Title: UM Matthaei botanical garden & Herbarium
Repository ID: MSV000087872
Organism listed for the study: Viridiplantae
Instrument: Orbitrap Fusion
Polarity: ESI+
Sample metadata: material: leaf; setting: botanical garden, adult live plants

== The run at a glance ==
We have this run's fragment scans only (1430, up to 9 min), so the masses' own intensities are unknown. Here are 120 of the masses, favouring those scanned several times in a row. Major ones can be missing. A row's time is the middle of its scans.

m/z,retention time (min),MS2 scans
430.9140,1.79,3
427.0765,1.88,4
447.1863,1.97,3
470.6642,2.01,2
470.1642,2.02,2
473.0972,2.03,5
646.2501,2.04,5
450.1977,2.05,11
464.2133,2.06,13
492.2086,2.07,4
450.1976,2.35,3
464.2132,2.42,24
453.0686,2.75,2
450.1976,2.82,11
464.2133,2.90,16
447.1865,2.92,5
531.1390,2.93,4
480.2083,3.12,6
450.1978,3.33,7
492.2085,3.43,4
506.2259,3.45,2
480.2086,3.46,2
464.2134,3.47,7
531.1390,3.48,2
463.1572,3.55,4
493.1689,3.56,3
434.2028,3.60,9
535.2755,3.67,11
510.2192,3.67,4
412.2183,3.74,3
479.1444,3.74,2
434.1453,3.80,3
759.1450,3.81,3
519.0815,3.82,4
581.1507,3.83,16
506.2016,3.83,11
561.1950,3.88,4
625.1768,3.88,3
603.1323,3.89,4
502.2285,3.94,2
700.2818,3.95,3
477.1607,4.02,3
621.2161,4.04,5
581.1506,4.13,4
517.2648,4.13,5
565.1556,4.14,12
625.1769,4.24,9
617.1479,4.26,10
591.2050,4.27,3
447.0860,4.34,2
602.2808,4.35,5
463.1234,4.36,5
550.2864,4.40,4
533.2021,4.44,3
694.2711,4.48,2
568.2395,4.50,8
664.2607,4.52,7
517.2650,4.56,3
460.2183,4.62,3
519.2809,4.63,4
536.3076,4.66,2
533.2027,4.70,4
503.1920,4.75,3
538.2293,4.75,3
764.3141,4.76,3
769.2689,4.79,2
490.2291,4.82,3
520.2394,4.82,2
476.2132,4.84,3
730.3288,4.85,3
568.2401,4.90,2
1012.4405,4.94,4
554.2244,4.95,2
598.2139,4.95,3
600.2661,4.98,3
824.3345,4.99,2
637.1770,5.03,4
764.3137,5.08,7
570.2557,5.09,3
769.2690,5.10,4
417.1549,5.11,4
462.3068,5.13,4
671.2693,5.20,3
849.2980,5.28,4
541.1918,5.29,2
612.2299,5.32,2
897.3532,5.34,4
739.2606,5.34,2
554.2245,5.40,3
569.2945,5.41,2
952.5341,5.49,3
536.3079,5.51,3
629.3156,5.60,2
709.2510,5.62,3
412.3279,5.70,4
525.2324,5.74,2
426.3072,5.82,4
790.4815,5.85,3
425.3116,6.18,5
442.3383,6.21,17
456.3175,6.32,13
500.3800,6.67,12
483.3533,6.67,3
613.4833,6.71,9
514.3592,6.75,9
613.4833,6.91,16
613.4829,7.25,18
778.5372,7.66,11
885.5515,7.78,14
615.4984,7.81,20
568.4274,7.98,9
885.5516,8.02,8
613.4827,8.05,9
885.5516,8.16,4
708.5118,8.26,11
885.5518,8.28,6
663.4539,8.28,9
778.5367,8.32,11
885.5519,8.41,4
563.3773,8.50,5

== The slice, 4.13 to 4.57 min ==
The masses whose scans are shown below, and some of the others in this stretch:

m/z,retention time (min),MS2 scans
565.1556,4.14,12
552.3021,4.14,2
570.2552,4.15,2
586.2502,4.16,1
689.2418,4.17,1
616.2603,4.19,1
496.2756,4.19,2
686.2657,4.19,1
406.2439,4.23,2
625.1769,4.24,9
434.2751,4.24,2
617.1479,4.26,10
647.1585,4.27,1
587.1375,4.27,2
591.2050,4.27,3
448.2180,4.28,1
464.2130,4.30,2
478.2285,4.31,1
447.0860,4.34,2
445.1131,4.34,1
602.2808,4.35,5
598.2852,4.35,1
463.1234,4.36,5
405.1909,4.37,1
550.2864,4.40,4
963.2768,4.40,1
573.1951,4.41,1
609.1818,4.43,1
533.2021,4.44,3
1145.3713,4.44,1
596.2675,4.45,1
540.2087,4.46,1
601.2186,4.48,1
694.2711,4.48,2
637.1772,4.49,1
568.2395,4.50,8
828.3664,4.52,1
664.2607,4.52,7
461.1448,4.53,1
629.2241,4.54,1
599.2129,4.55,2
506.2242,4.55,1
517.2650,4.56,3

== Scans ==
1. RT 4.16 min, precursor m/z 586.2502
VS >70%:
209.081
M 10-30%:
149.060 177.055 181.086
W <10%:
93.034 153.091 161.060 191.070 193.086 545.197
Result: Tentatively Citrusin B, COc1cc(C(O)C(CO)Oc2c(OC)cc(C=CCO)cc2OC)ccc1OC1OC(CO)C(O)C(O)C1O or a related isomer (C27H36O13, [M+NH4]+). Estimated probability 0.52.
Peak formulas, by exact mass: 93.034: C6H5O+; 149.060: C9H9O2+; 153.091: C9H13O2+; 161.060: C10H9O2+; 177.055: C10H9O3+; 181.086: C10H13O3+; 191.070: C11H11O3+; 193.086: C11H13O3+; 209.081: C11H13O4+
Possible structures for C27H36O13 [M+NH4]+ (probability): 0.30 Citrusin B, COc1cc(C(O)C(CO)Oc2c(OC)cc(C=CCO)cc2OC)ccc1OC1OC(CO)C(O)C(O)C1O; 0.11 Guaiacylglycerol beta-sinapyl ether 7-O-glucoside, COc1cc(C(OC2OC(CO)C(O)C(O)C2O)C(CO)Oc2c(OC)cc(C=CCO)cc2OC)ccc1O; 0.03 COc1cc(C(O)C(CO)Oc2c(OC)cc(C=CCOC3OC(CO)C(O)C(O)C3O)cc2OC)ccc1O; 0.56 other

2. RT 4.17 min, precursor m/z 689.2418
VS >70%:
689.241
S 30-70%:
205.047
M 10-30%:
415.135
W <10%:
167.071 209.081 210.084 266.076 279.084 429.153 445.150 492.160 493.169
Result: Ion C32H42NaO15+, likely [M+Na]+ of C32H42O15; structure open. Estimated probability 0.78.
Peak formulas, by exact mass: 167.071: C9H11O3+; 205.047: C9H10NaO4+; 209.081: C11H13O4+; 279.084: C12H16NaO6+; 429.153: C21H26NaO8+; 445.150: C23H25O9+; 492.160: C22H29NaO11+•; 493.169: C22H30NaO11+; 689.241: C32H42NaO15+ (precursor)
Possible structures for C32H42O15 [M+Na]+ (probability): 0.13 COc1cc(C(O)C(CO)Oc2c(OC)cc(C(O)C(CO)Oc3c(OC)cc(C(O)C(O)CO)cc3OC)cc2OC)ccc1O (in silico); 0.87 other

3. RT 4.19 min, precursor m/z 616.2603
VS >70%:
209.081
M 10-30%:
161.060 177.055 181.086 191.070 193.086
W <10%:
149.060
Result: Tentatively COc1cc(C=CCO)cc(OC)c1OC(CO)C(O)c1cc(OC)c(OC2OC(CO)C(O)C(O)C2O)c(OC)c1 or a related isomer (C28H38O14, [M+NH4]+). Estimated probability 0.52. Class: Lignan glycosides.
Peak formulas, by exact mass: 149.060: C9H9O2+; 161.060: C10H9O2+; 177.055: C10H9O3+; 181.086: C10H13O3+; 191.070: C11H11O3+; 193.086: C11H13O3+; 209.081: C11H13O4+
Possible structures for C28H38O14 [M+NH4]+ (probability): 0.11 COc1cc(C=CCO)cc(OC)c1OC(CO)C(O)c1cc(OC)c(OC2OC(CO)C(O)C(O)C2O)c(OC)c1; 0.09 COc1cc(C(O)C(COC2OC(CO)C(O)C(O)C2O)Oc2c(OC)cc(C=CCO)cc2OC)cc(OC)c1O; 0.04 COc1cc(C(O)C(CO)Oc2c(OC)cc(C=CCOC3OC(CO)C(O)C(O)C3O)cc2OC)cc(OC)c1O; 0.03 COc1cc(C(O)C(COC2C(O)OC(CO)C(O)C2O)Oc2c(OC)cc(C=CCO)cc2OC)cc(OC)c1O; 0.73 other

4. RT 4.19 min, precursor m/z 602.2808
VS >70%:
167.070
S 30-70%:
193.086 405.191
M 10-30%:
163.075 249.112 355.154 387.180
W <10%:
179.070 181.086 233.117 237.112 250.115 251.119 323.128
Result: Tentatively COc1cc(CC(CO)C(COC2OC(CO)C(O)C(O)C2O)Cc2cc(OC)c(O)c(OC)c2)cc(OC)c1O or a related isomer (C28H40O13, [M+NH4]+). Estimated probability 0.51. Class: Lignan glycosides.
Peak formulas, by exact mass: 163.075: C10H11O2+; 167.070: C9H11O3+; 179.070: C10H11O3+; 181.086: C10H13O3+; 193.086: C11H13O3+; 233.117: C14H17O3+; 237.112: C13H17O4+; 249.112: C14H17O4+; 323.128: C20H19O4+; 405.191: C22H29O7+
Possible structures for C28H40O13 [M+NH4]+ (probability): 0.23 COc1cc(CC(CO)C(COC2OC(CO)C(O)C(O)C2O)Cc2cc(OC)c(O)c(OC)c2)cc(OC)c1O; 0.04 COCC(Cc1cc(OC)c(O)c(OC)c1)C(COC1OC(CO)C(O)C(O)C1O)Cc1cc(O)c(O)c(OC)c1; 0.03 COc1cc(CC(CO)C(CO)Cc2cc(OC)c(OC3OC(CO)C(O)C(O)C3O)c(OC)c2)cc(OC)c1O; 0.70 other

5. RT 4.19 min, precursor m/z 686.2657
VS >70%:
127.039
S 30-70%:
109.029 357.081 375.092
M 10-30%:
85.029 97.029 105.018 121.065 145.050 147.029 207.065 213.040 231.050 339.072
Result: Ion C31H44NO16+, likely [M+NH4]+ of C31H40O16; structure open. Estimated probability 0.93.
Peak formulas, by exact mass: 85.029: C4H5O2+; 97.029: C5H5O2+; 105.018: C3H5O4+; 109.029: C6H5O2+; 121.065: C8H9O+; 127.039: C6H7O3+; 145.050: C6H9O4+; 147.029: C5H7O5+; 207.065: C11H11O4+; 213.040: C9H9O6+; 231.050: C9H11O7+; 339.072: C15H15O9+; 357.081: C15H17O10+; 375.092: C15H19O11+
Possible structures for C31H40O16 [M+NH4]+ (probability): 0.13 O=C(CC(=O)OCC1OC(OCCc2ccc(O)cc2)C(O)C(O)C1O)OCC1OC(OCCc2ccc(O)cc2)C(O)C(O)C1O (in silico); 0.87 other

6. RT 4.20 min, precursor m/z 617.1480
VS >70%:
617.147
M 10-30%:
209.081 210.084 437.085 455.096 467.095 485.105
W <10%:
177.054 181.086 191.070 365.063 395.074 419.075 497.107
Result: Ion C27H30NaO15+, likely [M+Na]+ of C27H30O15; structure open. Estimated probability 0.99. Class: Flavonoids.
Peak formulas, by exact mass: 177.054: C10H9O3+; 181.086: C10H13O3+; 191.070: C11H11O3+; 209.081: C11H13O4+; 365.063: C18H14NaO7+; 395.074: C19H16NaO8+; 419.075: C21H16NaO8+; 437.085: C21H18NaO9+; 455.096: C21H20NaO10+; 467.095: C22H20NaO10+; 485.105: C22H22NaO11+; 617.147: C27H30NaO15+ (precursor)

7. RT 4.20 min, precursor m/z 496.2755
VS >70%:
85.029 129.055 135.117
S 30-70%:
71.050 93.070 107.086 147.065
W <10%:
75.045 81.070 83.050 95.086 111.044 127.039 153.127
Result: Ion C22H42NO11+, likely [M+NH4]+ of C22H38O11; structure open. Estimated probability 1.00.
Peak formulas, by exact mass: 71.050: C4H7O+; 75.045: C3H7O2+; 81.070: C6H9+; 83.050: C5H7O+; 85.029: C4H5O2+; 93.070: C7H9+; 95.086: C7H11+; 107.086: C8H11+; 111.044: C6H7O2+; 127.039: C6H7O3+; 129.055: C6H9O3+; 135.117: C10H15+; 147.065: C6H11O4+; 153.127: C10H17O+

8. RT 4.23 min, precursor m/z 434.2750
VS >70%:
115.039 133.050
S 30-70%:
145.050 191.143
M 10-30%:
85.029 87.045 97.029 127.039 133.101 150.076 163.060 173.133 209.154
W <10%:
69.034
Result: Tentative composition C21H40NO8+. This scan alone may not settle the call. Estimated probability 0.87.
Peak formulas, by exact mass: 69.034: C4H5O+; 85.029: C4H5O2+; 87.045: C4H7O2+; 97.029: C5H5O2+; 115.039: C5H7O3+; 127.039: C6H7O3+; 133.050: C5H9O4+; 133.101: C10H13+; 145.050: C6H9O4+; 150.076: C5H12NO4+; 163.060: C6H11O5+; 173.133: C13H17+; 191.143: C13H19O+; 209.154: C13H21O2+

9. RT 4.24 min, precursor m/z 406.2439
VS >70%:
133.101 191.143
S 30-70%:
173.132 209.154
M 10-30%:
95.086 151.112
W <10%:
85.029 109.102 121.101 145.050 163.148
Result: Ion C19H36NO8+, likely [M+NH4]+ of C19H32O8; structure open. Estimated probability 0.98. Class: Prenol lipids.
Peak formulas, by exact mass: 85.029: C4H5O2+; 95.086: C7H11+; 109.102: C8H13+; 121.101: C9H13+; 133.101: C10H13+; 145.050: C6H9O4+; 151.112: C10H15O+; 163.148: C12H19+; 173.132: C13H17+; 191.143: C13H19O+; 209.154: C13H21O2+
Possible structures for C19H32O8 [M+NH4]+ (probability): 0.06 CC(=O)CCC1=C(C)C(OC2OC(CO)C(O)C(O)C2O)C(O)CC1(C)C; 0.06 Icariside B8, CC(=O)CCC1=C(C)C(O)C(OC2OC(CO)C(O)C(O)C2O)CC1(C)C; 0.03 CC(=O)CCC1C(C)=CC(OC2OC(CO)C(O)C(O)C2O)C(O)C1(C)C; 0.85 other

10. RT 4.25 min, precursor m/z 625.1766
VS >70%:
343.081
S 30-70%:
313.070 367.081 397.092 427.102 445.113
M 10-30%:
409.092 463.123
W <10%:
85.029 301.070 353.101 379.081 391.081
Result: The ion is C28H33O16+. Estimated probability 1.00. Class: Flavonoids.
Peak formulas, by exact mass: 85.029: C4H5O2+; 301.070: C16H13O6+; 313.070: C17H13O6+; 343.081: C18H15O7+; 353.101: C20H17O6+; 367.081: C20H15O7+; 397.092: C21H17O8+; 427.102: C22H19O9+; 445.113: C22H21O10+; 463.123: C22H23O11+

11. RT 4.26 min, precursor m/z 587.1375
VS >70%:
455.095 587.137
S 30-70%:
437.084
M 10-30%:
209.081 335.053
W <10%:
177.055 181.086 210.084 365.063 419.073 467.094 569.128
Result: Formula C26H28O14, ion [M+Na]+. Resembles Isovitexin 2''-O-arabinoside (O=c1cc(-c2ccc(O)cc2)oc2cc(O)c(C3OC(CO)C(O)C(O)C3OC3OCC(O)C(O)C3O)c(O)c12) but not peak for peak; possibly an isomer. Belongs to Flavonoids.
Peak formulas, by exact mass: 335.053: C17H12NaO6+; 365.063: C18H14NaO7+; 419.073: C21H16NaO8+; 437.084: C21H18NaO9+; 455.095: C21H20NaO10+; 467.094: C22H20NaO10+; 569.128: C26H26NaO13+ loss of H2O; 587.137: C26H28NaO14+ (precursor)

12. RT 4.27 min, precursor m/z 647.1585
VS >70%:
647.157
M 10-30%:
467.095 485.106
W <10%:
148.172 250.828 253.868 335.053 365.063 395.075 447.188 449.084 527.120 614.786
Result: Ion C28H32NaO16+, likely [M+Na]+ of C28H32O16; structure open. Estimated probability 0.98.
Peak formulas, by exact mass: 335.053: C17H12NaO6+; 365.063: C18H14NaO7+; 395.075: C19H16NaO8+; 449.084: C22H18NaO9+; 467.095: C22H20NaO10+; 485.106: C22H22NaO11+; 527.120: C26H23O12+; 647.157: C28H32NaO16+ (precursor)
Possible structures for C28H32O16 [M+Na]+ (probability): 0.10 7-O-glucosylisoscoparin, COc1cc(-c2cc(=O)c3c(O)c(C4OC(CO)C(O)C(O)C4O)c(OC4OC(CO)C(O)C(O)C4O)cc3o2)ccc1O; 0.03 Isoscoparin 2''-O-glucoside, COc1cc(-c2cc(=O)c3c(O)c(C4OC(CO)C(O)C(O)C4OC4OC(CO)C(O)C(O)C4O)c(O)cc3o2)ccc1O; 0.87 other

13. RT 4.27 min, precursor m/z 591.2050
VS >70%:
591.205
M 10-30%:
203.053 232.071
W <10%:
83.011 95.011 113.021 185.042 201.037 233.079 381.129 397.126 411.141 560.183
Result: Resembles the [M+Na]+ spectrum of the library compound (COc1ccc(C(OC2OC(CO)C(O)C(O)C2O)C(CO)Oc2ccc(C=CCO)cc2OC)cc1O, m/z 561.1942); the precursor differs by +CH2O. Likely C27H36O13, observed as [M+Na]+. Treat the relationship as a lead only.
Peak formulas, by exact mass: 113.021: C3H6NaO3+; 185.042: C6H10NaO5+; 201.037: C6H10NaO6+; 203.053: C6H12NaO6+; 232.071: C11H13NaO4+•; 411.141: C21H24NaO7+; 591.205: C27H36NaO13+ (precursor)

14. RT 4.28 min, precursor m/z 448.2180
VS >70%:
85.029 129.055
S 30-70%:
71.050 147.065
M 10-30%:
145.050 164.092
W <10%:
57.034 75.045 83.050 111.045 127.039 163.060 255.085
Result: Tentatively CC1OC(OC2C(O)C(CO)OC(OCCc3ccccc3)C2O)C(O)C(O)C1O or a related isomer (C20H30O10, [M+NH4]+). Estimated probability 0.52. Class: Organooxygen compounds.
Peak formulas, by exact mass: 57.034: C3H5O+; 71.050: C4H7O+; 75.045: C3H7O2+; 83.050: C5H7O+; 85.029: C4H5O2+; 111.045: C6H7O2+; 127.039: C6H7O3+; 129.055: C6H9O3+; 145.050: C6H9O4+; 147.065: C6H11O4+; 163.060: C6H11O5+; 164.092: C6H14NO4+

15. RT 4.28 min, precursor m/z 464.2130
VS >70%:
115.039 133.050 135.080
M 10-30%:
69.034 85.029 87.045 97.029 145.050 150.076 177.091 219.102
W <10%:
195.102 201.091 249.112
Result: Tentatively COc1ccc(CCOC2OC(COC3OC(CO)C(O)C3O)C(O)C(O)C2O)cc1 or a related isomer (C20H30O11, [M+NH4]+). Estimated probability 0.51. Class: Organooxygen compounds.
Peak formulas, by exact mass: 69.034: C4H5O+; 85.029: C4H5O2+; 87.045: C4H7O2+; 97.029: C5H5O2+; 115.039: C5H7O3+; 133.050: C5H9O4+; 135.080: C9H11O+; 145.050: C6H9O4+; 150.076: C5H12NO4+; 177.091: C11H13O2+; 195.102: C11H15O3+; 201.091: C13H13O2+; 219.102: C13H15O3+; 249.112: C14H17O4+
Possible structures for C20H30O11 [M+NH4]+ (probability): 0.36 COc1ccc(CCOC2OC(COC3OC(CO)C(O)C3O)C(O)C(O)C2O)cc1; 0.04 COc1ccc(CCOC2OC(COC3OCC(O)C(O)C3O)C(O)C(O)C2O)cc1; 0.60 other

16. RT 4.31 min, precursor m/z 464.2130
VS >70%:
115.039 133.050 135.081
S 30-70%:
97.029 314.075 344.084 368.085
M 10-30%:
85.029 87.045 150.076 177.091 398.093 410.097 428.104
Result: Ion C20H34NO11+, likely [M+NH4]+ of C20H30O11; structure open. Estimated probability 0.97.
Peak formulas, by exact mass: 85.029: C4H5O2+; 87.045: C4H7O2+; 97.029: C5H5O2+; 115.039: C5H7O3+; 133.050: C5H9O4+; 135.081: C9H11O+; 150.076: C5H12NO4+; 177.091: C11H13O2+
Possible structures for C20H30O11 [M+NH4]+ (probability): 0.08 COc1ccc(CCOC2OC(COC3OC(CO)C(O)C3O)C(O)C(O)C2O)cc1; 0.05 COc1ccc(CCOC2OC(CO)C(O)C(O)C2OC2OCC(O)(CO)C2O)cc1 (in silico); 0.04 COc1ccc(CCOC2OC(COC3OCC(O)C(O)C3O)C(O)C(O)C2O)cc1; 0.83 other

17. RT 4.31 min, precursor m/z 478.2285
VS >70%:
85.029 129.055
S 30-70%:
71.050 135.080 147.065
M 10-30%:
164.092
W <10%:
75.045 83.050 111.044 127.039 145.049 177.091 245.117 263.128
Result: Ion C21H36NO11+, likely [M+NH4]+ of C21H32O11; structure open. Estimated probability 1.00. Class: Organooxygen compounds.
Peak formulas, by exact mass: 71.050: C4H7O+; 75.045: C3H7O2+; 83.050: C5H7O+; 85.029: C4H5O2+; 111.044: C6H7O2+; 127.039: C6H7O3+; 129.055: C6H9O3+; 135.080: C9H11O+; 145.049: C6H9O4+; 147.065: C6H11O4+; 164.092: C6H14NO4+; 177.091: C11H13O2+; 245.117: C15H17O3+

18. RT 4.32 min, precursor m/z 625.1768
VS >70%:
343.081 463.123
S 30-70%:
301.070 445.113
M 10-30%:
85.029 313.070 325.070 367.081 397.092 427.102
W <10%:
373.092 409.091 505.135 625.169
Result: Appears at about the same time as scan 12, and the two masses fit one molecule, C28H32O16, as [M+Na]+ there and [M+H]+ here. So this ion is probably C28H33O16+.
Peak formulas, by exact mass: 85.029: C4H5O2+; 301.070: C16H13O6+; 313.070: C17H13O6+; 325.070: C18H13O6+; 343.081: C18H15O7+; 367.081: C20H15O7+; 373.092: C19H17O8+; 397.092: C21H17O8+; 427.102: C22H19O9+; 445.113: C22H21O10+; 463.123: C22H23O11+; 505.135: C24H25O12+

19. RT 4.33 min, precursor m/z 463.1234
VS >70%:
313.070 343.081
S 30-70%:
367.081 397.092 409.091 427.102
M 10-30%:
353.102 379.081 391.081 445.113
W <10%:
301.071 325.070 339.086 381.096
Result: The ion is C22H23O11+. Estimated probability 1.00. Class: Flavonoids.
Peak formulas, by exact mass: 301.071: C16H13O6+; 313.070: C17H13O6+; 325.070: C18H13O6+; 339.086: C19H15O6+; 343.081: C18H15O7+; 353.102: C20H17O6+; 367.081: C20H15O7+; 379.081: C21H15O7+; 381.096: C21H17O7+; 391.081: C22H15O7+; 397.092: C21H17O8+; 409.091: C22H17O8+ loss of 3 H2O; 427.102: C22H19O9+ loss of 2 H2O; 445.113: C22H21O10+ loss of H2O

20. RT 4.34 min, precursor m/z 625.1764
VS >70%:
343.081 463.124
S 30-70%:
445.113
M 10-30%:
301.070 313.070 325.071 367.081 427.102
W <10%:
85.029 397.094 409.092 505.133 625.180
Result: Comes out with scan 12, and the two masses fit one molecule, C28H32O16, as [M+Na]+ there and [M+H]+ here. So this ion is probably C28H33O16+.
Peak formulas, by exact mass: 85.029: C4H5O2+; 301.070: C16H13O6+; 313.070: C17H13O6+; 325.071: C18H13O6+; 343.081: C18H15O7+; 367.081: C20H15O7+; 427.102: C22H19O9+; 445.113: C22H21O10+; 463.124: C22H23O11+; 505.133: C24H25O12+; 625.180: C28H33O16+ (precursor)

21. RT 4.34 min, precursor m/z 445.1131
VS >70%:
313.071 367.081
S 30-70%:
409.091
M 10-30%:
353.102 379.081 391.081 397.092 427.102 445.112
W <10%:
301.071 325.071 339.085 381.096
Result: The ion is C22H21O10+. Estimated probability 1.00. Class: Flavonoids.
Peak formulas, by exact mass: 301.071: C16H13O6+; 313.071: C17H13O6+; 325.071: C18H13O6+; 353.102: C20H17O6+ loss of C2H4O4; 367.081: C20H15O7+ loss of C2H6O3; 379.081: C21H15O7+; 381.096: C21H17O7+ loss of CH2O2 + H2O; 391.081: C22H15O7+ loss of 3 H2O; 397.092: C21H17O8+ loss of CH4O2; 409.091: C22H17O8+ loss of 2 H2O; 427.102: C22H19O9+ loss of H2O; 445.112: C22H21O10+ (precursor)

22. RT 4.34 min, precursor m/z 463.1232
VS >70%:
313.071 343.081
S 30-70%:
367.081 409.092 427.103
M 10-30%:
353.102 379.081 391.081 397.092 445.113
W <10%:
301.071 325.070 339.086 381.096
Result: The ion is C22H23O11+. Estimated probability 1.00. Class: Flavonoids.
Peak formulas, by exact mass: 301.071: C16H13O6+; 313.071: C17H13O6+; 325.070: C18H13O6+; 339.086: C19H15O6+; 343.081: C18H15O7+; 353.102: C20H17O6+; 367.081: C20H15O7+; 379.081: C21H15O7+; 381.096: C21H17O7+; 391.081: C22H15O7+; 397.092: C21H17O8+; 409.092: C22H17O8+ loss of 3 H2O; 427.103: C22H19O9+ loss of 2 H2O; 445.113: C22H21O10+ loss of H2O

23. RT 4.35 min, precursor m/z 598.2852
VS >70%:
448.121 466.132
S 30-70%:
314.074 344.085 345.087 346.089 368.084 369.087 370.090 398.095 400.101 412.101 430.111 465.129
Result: The ion is C29H44NO12+. This scan alone may not settle the call.

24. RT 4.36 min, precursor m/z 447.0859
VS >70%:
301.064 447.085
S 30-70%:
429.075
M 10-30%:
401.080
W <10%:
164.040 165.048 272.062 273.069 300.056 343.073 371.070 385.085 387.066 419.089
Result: Mass differences fit H2O to 429.075, CH2O2 to 401.080. Candidate ion formulas, none certain: C20H19N2O8S+ 0.87. The first would be C20H18N2O8S as [M+H]+. Assuming C20H19N2O8S+: assigned ions: 429.075 C20H17N2O7S+, 401.080 C19H17N2O6S+, 387.066 C18H15N2O6S+, 385.085 C19H17N2O5S+, 371.070 C18H15N2O5S+, 301.064 C15H13N2O3S+, 273.069 C14H13N2O2S+, 165.048 C8H9N2S+.

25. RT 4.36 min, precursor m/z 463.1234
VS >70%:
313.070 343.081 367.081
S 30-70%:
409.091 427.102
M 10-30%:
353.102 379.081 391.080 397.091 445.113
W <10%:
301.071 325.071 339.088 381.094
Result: The ion is C22H23O11+. Estimated probability 1.00. Class: Flavonoids.
Peak formulas, by exact mass: 301.071: C16H13O6+; 313.070: C17H13O6+; 325.071: C18H13O6+; 343.081: C18H15O7+; 353.102: C20H17O6+; 367.081: C20H15O7+; 379.081: C21H15O7+; 391.080: C22H15O7+; 397.091: C21H17O8+; 409.091: C22H17O8+ loss of 3 H2O; 427.102: C22H19O9+ loss of 2 H2O; 445.113: C22H21O10+ loss of H2O

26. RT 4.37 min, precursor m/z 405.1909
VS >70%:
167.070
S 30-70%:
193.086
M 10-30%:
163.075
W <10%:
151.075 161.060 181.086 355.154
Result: The ion is C22H29O7+. Estimated probability 1.00.
Peak formulas, by exact mass: 151.075: C9H11O2+; 161.060: C10H9O2+; 163.075: C10H11O2+; 167.070: C9H11O3+; 181.086: C10H13O3+; 193.086: C11H13O3+; 355.154: C21H23O5+

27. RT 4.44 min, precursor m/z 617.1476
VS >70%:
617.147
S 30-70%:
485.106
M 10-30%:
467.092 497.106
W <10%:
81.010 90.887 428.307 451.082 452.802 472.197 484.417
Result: The ion is C27H30NaO15+. Estimated probability 0.98.
Peak formulas, by exact mass: 485.106: C22H22NaO11+; 497.106: C23H22NaO11+; 617.147: C27H30NaO15+ (precursor)

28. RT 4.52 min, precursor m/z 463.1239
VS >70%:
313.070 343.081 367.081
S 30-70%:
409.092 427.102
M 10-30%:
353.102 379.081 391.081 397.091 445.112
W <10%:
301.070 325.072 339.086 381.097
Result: The ion is C22H23O11+. Estimated probability 1.00. Class: Flavonoids.
Peak formulas, by exact mass: 301.070: C16H13O6+; 313.070: C17H13O6+; 325.072: C18H13O6+; 339.086: C19H15O6+; 343.081: C18H15O7+; 353.102: C20H17O6+; 367.081: C20H15O7+; 379.081: C21H15O7+; 381.097: C21H17O7+; 391.081: C22H15O7+; 397.091: C21H17O8+; 409.092: C22H17O8+ loss of 3 H2O; 427.102: C22H19O9+ loss of 2 H2O; 445.112: C22H21O10+ loss of H2O

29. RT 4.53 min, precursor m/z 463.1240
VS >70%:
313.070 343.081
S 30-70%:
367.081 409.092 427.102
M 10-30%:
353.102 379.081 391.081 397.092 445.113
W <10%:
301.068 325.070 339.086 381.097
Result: The ion is C22H23O11+. Estimated probability 1.00. Class: Flavonoids.
Peak formulas, by exact mass: 313.070: C17H13O6+; 339.086: C19H15O6+; 343.081: C18H15O7+; 353.102: C20H17O6+; 367.081: C20H15O7+; 379.081: C21H15O7+; 381.097: C21H17O7+; 391.081: C22H15O7+; 397.092: C21H17O8+; 409.092: C22H17O8+ loss of 3 H2O; 427.102: C22H19O9+ loss of 2 H2O; 445.113: C22H21O10+ loss of H2O

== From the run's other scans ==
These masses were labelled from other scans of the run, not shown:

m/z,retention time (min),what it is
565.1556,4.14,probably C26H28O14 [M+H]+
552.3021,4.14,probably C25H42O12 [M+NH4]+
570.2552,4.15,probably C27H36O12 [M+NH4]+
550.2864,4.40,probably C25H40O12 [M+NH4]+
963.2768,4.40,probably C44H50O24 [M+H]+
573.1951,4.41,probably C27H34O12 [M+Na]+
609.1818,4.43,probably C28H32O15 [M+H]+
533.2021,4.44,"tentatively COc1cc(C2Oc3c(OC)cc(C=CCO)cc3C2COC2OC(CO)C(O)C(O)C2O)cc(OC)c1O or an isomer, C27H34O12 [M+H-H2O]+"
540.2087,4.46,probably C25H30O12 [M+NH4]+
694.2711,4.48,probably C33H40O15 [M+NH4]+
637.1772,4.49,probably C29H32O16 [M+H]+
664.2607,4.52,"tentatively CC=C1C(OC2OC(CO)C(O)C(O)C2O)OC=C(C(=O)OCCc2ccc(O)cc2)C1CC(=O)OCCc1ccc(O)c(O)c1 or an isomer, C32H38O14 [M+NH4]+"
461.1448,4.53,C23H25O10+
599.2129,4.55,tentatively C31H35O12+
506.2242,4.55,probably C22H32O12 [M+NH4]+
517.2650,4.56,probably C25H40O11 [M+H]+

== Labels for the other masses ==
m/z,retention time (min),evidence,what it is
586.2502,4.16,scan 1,"tentatively Citrusin B or an isomer, C27H36O13 [M+NH4]+"
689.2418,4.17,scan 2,probably C32H42O15 [M+Na]+
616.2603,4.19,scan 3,"tentatively COc1cc(C=CCO)cc(OC)c1OC(CO)C(O)c1cc(OC)c(OC2OC(CO)C(O)C(O)C2O)c(OC)c1 or an isomer, C28H38O14 [M+NH4]+"
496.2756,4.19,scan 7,probably C22H38O11 [M+NH4]+
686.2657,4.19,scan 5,probably C31H40O16 [M+NH4]+
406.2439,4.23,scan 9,probably C19H32O8 [M+NH4]+
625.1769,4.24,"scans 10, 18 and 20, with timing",probably [M+H]+ of the molecule that gives 647.1585 (C28H32O16)
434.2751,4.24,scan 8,tentatively C21H40NO8+
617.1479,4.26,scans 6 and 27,probably C27H30O15 [M+Na]+
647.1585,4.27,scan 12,probably C28H32O16 [M+Na]+
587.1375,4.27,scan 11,"tentatively Isovitexin 2''-O-arabinoside or an isomer, C26H28O14 [M+Na]+"
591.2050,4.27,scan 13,probably C27H36O13 [M+Na]+
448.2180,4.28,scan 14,"tentatively CC1OC(OC2C(O)C(CO)OC(OCCc3ccccc3)C2O)C(O)C(O)C1O or an isomer, C20H30O10 [M+NH4]+"
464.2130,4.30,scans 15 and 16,"tentatively COc1ccc(CCOC2OC(COC3OC(CO)C(O)C3O)C(O)C(O)C2O)cc1 or an isomer, C20H30O11 [M+NH4]+"
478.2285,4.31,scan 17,probably C21H32O11 [M+NH4]+
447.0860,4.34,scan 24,unlabelled
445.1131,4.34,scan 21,C22H21O10+
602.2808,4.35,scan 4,"tentatively COc1cc(CC(CO)C(COC2OC(CO)C(O)C(O)C2O)Cc2cc(OC)c(O)c(OC)c2)cc(OC)c1O or an isomer, C28H40O13 [M+NH4]+"
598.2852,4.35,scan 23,probably C29H44NO12+
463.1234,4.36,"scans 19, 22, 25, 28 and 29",C22H23O11+
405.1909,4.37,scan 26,C22H29O7+
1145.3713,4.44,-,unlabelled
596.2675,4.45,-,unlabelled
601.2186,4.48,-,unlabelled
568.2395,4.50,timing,probably [M+NH4]+ of the molecule that gives 533.2021 (C27H34O12)
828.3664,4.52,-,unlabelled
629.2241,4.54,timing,probably [M+H-H2O]+ of the molecule that gives 664.2607 (C32H38O14)

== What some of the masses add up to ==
- At 4.27 min, 2 masses probably come from one molecule, C28H32O16: 647.1585 [M+Na]+ and 625.1769 [M+H]+.
- At 4.44 min, 2 masses probably come from one molecule, tentatively COc1cc(C2Oc3c(OC)cc(C=CCO)cc3C2COC2OC(CO)C(O)C(O)C2O)cc(OC)c1O or an isomer (C27H34O12): 533.2021 [M+H-H2O]+ and 568.2395 [M+NH4]+.
- At 4.52 min, 2 masses probably come from one molecule, tentatively CC=C1C(OC2OC(CO)C(O)C(O)C2O)OC=C(C(=O)OCCc2ccc(O)cc2)C1CC(=O)OCCc1ccc(O)c(O)c1 or an isomer (C32H38O14): 664.2607 [M+NH4]+ and 629.2241 [M+H-H2O]+.